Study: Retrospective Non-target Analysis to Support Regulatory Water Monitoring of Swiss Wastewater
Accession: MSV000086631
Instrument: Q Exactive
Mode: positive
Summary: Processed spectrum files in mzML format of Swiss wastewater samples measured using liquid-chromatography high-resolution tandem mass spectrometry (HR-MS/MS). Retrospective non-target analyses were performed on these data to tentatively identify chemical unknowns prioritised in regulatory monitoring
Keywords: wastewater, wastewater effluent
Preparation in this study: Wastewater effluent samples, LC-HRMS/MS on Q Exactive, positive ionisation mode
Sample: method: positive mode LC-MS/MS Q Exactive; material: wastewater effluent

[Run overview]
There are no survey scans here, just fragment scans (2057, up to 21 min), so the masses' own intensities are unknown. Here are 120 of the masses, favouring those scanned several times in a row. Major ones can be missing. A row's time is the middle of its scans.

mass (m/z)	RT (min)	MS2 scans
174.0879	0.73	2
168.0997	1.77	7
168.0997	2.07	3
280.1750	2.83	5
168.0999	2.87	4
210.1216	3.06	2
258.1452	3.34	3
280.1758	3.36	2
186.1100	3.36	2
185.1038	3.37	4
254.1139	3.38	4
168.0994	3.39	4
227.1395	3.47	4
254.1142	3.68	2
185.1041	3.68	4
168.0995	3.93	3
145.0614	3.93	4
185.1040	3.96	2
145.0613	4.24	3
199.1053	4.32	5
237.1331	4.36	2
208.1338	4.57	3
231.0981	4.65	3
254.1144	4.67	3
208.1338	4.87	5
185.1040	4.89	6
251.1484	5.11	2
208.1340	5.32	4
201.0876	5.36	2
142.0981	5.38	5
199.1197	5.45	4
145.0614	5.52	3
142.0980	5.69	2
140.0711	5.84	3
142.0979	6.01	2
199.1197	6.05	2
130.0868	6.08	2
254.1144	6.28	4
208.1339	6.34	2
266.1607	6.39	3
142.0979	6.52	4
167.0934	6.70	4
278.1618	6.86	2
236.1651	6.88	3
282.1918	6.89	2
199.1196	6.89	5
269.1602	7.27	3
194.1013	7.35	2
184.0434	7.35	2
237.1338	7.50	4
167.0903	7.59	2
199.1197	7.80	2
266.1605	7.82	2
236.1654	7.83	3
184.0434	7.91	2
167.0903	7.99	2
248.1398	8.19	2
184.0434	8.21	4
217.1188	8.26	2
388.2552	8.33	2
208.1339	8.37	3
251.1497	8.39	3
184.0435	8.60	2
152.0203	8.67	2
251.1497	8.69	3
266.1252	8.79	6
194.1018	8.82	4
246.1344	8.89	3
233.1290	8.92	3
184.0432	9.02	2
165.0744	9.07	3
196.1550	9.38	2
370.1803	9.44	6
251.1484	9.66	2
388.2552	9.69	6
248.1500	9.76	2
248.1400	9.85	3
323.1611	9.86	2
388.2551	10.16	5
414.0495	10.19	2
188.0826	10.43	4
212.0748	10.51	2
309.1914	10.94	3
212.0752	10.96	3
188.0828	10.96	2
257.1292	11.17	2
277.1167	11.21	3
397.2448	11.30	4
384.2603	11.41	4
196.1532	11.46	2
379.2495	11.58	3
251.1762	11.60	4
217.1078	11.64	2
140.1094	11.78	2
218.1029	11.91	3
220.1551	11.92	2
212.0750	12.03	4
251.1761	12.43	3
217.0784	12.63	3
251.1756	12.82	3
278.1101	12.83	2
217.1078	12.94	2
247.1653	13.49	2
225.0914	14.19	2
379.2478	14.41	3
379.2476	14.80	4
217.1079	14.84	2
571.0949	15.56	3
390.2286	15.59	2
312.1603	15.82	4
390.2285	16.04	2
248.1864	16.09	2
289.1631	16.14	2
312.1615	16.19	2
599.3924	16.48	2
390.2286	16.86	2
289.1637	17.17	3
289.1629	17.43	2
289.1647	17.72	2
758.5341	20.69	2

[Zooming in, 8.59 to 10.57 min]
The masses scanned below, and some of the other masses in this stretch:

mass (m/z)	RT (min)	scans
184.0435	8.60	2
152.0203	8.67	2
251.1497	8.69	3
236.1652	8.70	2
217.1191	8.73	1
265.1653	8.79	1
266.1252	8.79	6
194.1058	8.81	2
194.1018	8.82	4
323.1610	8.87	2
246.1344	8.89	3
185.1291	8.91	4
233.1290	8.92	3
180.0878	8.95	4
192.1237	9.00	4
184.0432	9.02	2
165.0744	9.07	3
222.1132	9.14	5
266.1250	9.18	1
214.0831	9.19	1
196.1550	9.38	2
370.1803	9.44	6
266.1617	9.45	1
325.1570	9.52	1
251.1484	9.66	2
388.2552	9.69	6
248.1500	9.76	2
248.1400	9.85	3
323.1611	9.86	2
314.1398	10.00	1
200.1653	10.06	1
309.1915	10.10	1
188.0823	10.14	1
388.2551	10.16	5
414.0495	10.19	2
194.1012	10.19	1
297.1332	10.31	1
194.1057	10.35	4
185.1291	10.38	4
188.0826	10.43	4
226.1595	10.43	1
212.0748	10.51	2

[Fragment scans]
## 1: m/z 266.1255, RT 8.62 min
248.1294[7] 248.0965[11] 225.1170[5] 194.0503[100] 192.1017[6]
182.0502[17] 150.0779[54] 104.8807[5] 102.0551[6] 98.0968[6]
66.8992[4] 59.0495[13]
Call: Ion formula C11H16N5O3+; adduct and structure open. This scan alone may not settle the call.

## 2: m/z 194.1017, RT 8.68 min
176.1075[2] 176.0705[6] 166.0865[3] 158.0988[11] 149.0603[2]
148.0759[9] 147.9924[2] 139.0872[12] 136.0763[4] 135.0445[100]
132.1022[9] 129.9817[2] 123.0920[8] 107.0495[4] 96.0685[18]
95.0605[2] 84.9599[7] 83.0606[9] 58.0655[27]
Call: Low-mass fragments fit 132.1022 C6H14NO2+, 83.0606 C4H7N2+, 58.0655 C3H8N+.

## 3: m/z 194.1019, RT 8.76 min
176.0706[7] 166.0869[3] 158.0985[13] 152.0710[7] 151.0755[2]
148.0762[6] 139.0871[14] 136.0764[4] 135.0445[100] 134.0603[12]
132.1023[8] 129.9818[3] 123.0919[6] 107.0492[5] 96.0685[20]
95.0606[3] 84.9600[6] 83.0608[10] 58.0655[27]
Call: Low-mass fragments fit 132.1023 C6H14NO2+, 123.0919 C7H11N2+, 83.0608 C4H7N2+, 58.0655 C3H8N+.

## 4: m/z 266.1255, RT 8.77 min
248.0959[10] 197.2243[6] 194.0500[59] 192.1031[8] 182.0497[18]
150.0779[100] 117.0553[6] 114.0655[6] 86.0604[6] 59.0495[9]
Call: C11H16N5O3+; most likely C11H15N5O3 as [M+H]+. No structure assigned. This scan alone may not settle the call. Estimated probability 0.92.
Peaks:
- 59.0495 C3H7O+
- 86.0604 C4H8NO+
- 117.0553 C5H9O3+
- 150.0779 C6H8N5+
Candidates for C11H15N5O3 [M+H]+, with the chance of each:
- N6-Methyl-deoxyadenosine, CNc1ncnc2c1ncn2C1CC(O)C(CO)O1, p=0.20
- something else, p=0.80

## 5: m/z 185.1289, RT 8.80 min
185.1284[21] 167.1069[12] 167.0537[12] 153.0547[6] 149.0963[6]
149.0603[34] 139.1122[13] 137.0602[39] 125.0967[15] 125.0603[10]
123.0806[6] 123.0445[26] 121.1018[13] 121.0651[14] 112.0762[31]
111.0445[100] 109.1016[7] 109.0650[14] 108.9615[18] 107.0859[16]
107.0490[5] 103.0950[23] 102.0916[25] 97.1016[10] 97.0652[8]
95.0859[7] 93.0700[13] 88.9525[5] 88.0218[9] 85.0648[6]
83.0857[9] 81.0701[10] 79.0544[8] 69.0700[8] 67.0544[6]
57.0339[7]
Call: Tentative composition C9H17N2O2+. Estimated probability 0.89.
Peaks:
- 57.0339 C3H5O+
- 67.0544 C5H7+
- 69.0700 C5H9+
- 79.0544 C6H7+
- 81.0701 C6H9+
- 83.0857 C6H11+
- 85.0648 C5H9O+
- 93.0700 C7H9+ (loss of C2H8N2O2)
- 95.0859 C7H11+ (loss of C2H6N2O2)
- 97.0652 C6H9O+ (loss of C3H8N2O)
- 97.1016 C7H13+ (loss of C2H4N2O2)
- 102.0916 C5H12NO+ (loss of C4H5NO)
- 107.0490 C7H7O+
- 107.0859 C8H11+ (loss of CH6N2O2)
- 109.0650 C7H9O+ (loss of C2H8N2O)
- 109.1016 C8H13+ (loss of CH4N2O2)
- 111.0445 C6H7O2+ (loss of C3H10N2)
- 112.0762 C6H10NO+ (loss of C3H7NO)
- 121.0651 C8H9O+
- 123.0806 C8H11O+ (loss of CH6N2O)
- 125.0603 C7H9O2+ (loss of C2H8N2)
- 125.0967 C8H13O+ (loss of CH4N2O)
- 185.1284 C9H17N2O2+ precursor

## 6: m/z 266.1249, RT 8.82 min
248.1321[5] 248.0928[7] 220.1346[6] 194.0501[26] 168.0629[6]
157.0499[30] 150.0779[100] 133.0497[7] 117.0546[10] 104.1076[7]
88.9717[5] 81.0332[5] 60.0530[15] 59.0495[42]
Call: Tentative composition C11H16N5O3+. Estimated probability 0.67.
Peaks:
- 59.0495 C3H7O+
- 81.0332 C5H5O+
- 117.0546 C5H9O3+
- 150.0779 C6H8N5+
Candidates for C11H15N5O3 [M+H]+, with the chance of each:
- N6-Methyl-deoxyadenosine, CNc1ncnc2c1ncn2C1CC(O)C(CO)O1, p=0.18
- 2-(hydroxymethyl)-5-(6-imino-3-methylpurin-9-yl)oxolan-3-ol, Cn1cnc(=N)c2ncn(C3CC(O)C(CO)O3)c21, p=0.07
- something else, p=0.75

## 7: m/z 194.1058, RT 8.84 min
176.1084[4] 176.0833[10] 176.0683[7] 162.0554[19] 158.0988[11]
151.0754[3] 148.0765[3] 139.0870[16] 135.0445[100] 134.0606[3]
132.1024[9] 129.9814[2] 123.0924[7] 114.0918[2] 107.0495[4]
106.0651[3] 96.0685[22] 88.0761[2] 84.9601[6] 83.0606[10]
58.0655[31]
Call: Low-mass fragments fit 139.0870 C7H11N2O+, 123.0924 C7H11N2+, 83.0606 C4H7N2+, 58.0655 C3H8N+.

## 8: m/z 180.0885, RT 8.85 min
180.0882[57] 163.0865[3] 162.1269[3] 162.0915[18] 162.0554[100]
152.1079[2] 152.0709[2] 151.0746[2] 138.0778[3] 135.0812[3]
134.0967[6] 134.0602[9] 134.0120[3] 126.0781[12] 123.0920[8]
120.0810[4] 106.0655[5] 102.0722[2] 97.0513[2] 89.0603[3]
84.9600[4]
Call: Tentative composition C7H10N5O+.

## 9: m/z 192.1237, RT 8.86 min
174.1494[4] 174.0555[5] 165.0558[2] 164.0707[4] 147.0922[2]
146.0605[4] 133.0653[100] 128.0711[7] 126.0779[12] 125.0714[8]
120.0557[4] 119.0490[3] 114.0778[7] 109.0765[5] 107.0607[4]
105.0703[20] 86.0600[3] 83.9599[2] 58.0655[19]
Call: Tentative composition C8H18NO4+. The call may need more than this one scan.

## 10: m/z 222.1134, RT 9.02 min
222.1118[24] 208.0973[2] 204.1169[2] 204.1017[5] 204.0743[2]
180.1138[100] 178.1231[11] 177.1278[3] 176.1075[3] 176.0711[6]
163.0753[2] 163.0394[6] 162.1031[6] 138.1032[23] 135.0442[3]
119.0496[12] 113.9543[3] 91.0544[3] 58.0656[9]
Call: Ion formula C12H16NO3+; adduct and structure open. This scan alone may not settle the call.

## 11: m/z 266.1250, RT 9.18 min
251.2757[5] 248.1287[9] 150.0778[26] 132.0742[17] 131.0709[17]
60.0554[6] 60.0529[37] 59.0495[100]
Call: Low-mass fragments fit 150.0778 C6H8N5+, 131.0709 C6H11O3+, 59.0495 C3H7O+.

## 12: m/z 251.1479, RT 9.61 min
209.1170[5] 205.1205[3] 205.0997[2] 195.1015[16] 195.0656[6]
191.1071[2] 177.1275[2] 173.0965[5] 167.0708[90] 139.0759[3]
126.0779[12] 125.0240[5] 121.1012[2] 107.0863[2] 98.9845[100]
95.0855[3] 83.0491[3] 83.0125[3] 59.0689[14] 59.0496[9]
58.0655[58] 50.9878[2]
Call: Low-mass fragments fit 59.0496 C3H7O+, 58.0655 C3H8N+.

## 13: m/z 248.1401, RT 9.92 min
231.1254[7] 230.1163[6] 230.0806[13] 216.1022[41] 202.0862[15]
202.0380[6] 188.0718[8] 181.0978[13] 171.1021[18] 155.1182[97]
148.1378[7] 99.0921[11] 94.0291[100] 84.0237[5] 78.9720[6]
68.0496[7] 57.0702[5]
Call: C13H18N3O2+; most likely C13H17N3O2 as [M+H]+. No structure assigned. Estimated probability 0.95.
Peaks:
- 57.0702 C4H9+
- 68.0496 C4H6N+
- 94.0291 C5H4NO+
- 99.0921 C5H11N2+
- 155.1182 C8H15N2O+ (loss of C5H3NO)
- 181.0978 C9H13N2O2+ (loss of C4H5N)
- 188.0718 C11H10NO2+ (loss of C2H8N2)
- 202.0862 C12H12NO2+ (loss of CH6N2)

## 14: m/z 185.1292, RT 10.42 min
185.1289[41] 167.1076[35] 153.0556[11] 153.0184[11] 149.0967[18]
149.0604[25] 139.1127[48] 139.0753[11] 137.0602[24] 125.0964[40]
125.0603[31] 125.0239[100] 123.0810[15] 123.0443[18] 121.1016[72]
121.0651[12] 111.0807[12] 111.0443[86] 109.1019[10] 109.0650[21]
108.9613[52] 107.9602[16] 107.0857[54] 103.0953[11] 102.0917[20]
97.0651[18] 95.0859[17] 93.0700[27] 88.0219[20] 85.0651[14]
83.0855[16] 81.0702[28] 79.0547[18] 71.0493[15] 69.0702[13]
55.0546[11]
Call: Tentative composition C9H17N2O2+. The call may need more than this one scan. Estimated probability 0.74.
Peaks:
- 55.0546 C4H7+
- 69.0702 C5H9+
- 71.0493 C4H7O+
- 79.0547 C6H7+
- 81.0702 C6H9+
- 83.0855 C6H11+
- 85.0651 C5H9O+
- 93.0700 C7H9+ (loss of C2H8N2O2)
- 95.0859 C7H11+ (loss of C2H6N2O2)
- 97.0651 C6H9O+ (loss of C3H8N2O)
- 102.0917 C5H12NO+ (loss of C4H5NO)
- 107.0857 C8H11+ (loss of CH6N2O2)
- 109.0650 C7H9O+ (loss of C2H8N2O)
- 109.1019 C8H13+ (loss of CH4N2O2)
- 111.0443 C6H7O2+ (loss of C3H10N2)
- 111.0807 C7H11O+ (loss of C2H6N2O)
- 121.0651 C8H9O+
- 123.0810 C8H11O+ (loss of CH6N2O)
- 125.0603 C7H9O2+ (loss of C2H8N2)
- 125.0964 C8H13O+ (loss of CH4N2O)
- 139.0753 C8H11O2+ (loss of CH6N2)
- 185.1289 C9H17N2O2+ precursor

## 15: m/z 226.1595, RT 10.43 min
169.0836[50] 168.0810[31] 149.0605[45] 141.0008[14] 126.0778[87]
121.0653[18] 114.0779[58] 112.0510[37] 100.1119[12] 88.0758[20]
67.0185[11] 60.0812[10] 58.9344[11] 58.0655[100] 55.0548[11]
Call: Low-mass fragments fit 60.0812 C3H10N+, 55.0548 C4H7+.

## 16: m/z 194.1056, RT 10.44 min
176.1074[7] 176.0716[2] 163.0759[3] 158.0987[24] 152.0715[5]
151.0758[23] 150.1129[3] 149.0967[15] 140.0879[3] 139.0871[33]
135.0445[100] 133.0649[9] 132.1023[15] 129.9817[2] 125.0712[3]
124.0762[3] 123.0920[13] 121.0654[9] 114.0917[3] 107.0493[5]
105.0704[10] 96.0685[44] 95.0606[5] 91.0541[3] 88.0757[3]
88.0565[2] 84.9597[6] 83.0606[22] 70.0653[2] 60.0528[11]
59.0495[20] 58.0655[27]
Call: Low-mass fragments fit 152.0715 C8H10NO2+, 151.0758 C9H11O2+, 149.0967 C10H13O+, 139.0871 C7H11N2O+, 133.0649 C9H9O+, 123.0920 C7H11N2+, 121.0654 C8H9O+, 83.0606 C4H7N2+, 59.0495 C3H7O+, 58.0655 C3H8N+.

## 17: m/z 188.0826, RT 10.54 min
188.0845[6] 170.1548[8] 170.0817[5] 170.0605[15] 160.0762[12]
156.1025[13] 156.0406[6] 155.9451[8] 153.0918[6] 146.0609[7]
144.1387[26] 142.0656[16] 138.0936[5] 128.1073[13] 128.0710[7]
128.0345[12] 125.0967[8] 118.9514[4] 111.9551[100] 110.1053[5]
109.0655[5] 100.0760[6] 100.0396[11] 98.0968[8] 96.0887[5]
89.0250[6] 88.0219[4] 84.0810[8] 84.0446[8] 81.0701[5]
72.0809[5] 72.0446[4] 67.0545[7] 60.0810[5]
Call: Low-mass fragments fit 153.0918 C9H13O2+, 142.0656 C10H8N+, 128.1073 C7H14NO+, 125.0967 C8H13O+, 100.0760 C5H10NO+, 98.0968 C6H12N+, 84.0810 C5H10N+, 84.0446 C4H6NO+, 72.0809 C4H10N+, 67.0545 C5H7+.

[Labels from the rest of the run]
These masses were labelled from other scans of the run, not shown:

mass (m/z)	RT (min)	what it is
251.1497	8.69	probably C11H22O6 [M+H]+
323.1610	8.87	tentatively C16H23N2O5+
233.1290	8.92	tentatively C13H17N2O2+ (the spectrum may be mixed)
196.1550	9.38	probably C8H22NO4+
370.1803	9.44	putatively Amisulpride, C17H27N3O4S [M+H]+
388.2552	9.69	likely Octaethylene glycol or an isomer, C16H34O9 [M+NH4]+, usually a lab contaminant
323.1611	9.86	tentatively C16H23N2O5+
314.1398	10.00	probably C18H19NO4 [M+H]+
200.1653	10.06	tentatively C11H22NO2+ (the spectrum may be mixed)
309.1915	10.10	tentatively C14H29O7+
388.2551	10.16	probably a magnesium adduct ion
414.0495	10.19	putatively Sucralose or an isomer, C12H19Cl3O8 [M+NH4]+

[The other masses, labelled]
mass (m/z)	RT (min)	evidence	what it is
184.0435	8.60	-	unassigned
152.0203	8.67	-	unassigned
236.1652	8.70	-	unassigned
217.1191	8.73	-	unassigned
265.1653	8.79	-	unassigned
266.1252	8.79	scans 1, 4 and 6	probably C11H15N5O3 [M+H]+
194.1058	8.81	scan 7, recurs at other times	unassigned (perhaps background, or a peak's tail)
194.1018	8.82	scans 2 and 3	unassigned
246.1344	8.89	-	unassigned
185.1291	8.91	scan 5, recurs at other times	tentatively C9H17N2O2+ (perhaps background, or a peak's tail)
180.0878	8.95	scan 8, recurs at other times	tentatively C7H10N5O+ (perhaps background, or a peak's tail)
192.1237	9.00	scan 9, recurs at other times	tentatively C8H18NO4+ (perhaps background, or a peak's tail)
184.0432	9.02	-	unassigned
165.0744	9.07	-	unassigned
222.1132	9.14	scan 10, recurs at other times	probably C12H16NO3+ (perhaps background, or a peak's tail)
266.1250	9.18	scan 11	unassigned
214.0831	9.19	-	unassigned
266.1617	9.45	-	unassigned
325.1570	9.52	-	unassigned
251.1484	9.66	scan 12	unassigned
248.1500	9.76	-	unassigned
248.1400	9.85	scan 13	probably C13H17N3O2 [M+H]+
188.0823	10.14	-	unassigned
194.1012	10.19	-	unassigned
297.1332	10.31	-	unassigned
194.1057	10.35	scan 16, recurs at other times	unassigned (perhaps background, or a peak's tail)
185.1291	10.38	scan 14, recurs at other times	tentatively C9H17N2O2+ (perhaps background, or a peak's tail)
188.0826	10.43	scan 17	unassigned
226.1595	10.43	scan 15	unassigned
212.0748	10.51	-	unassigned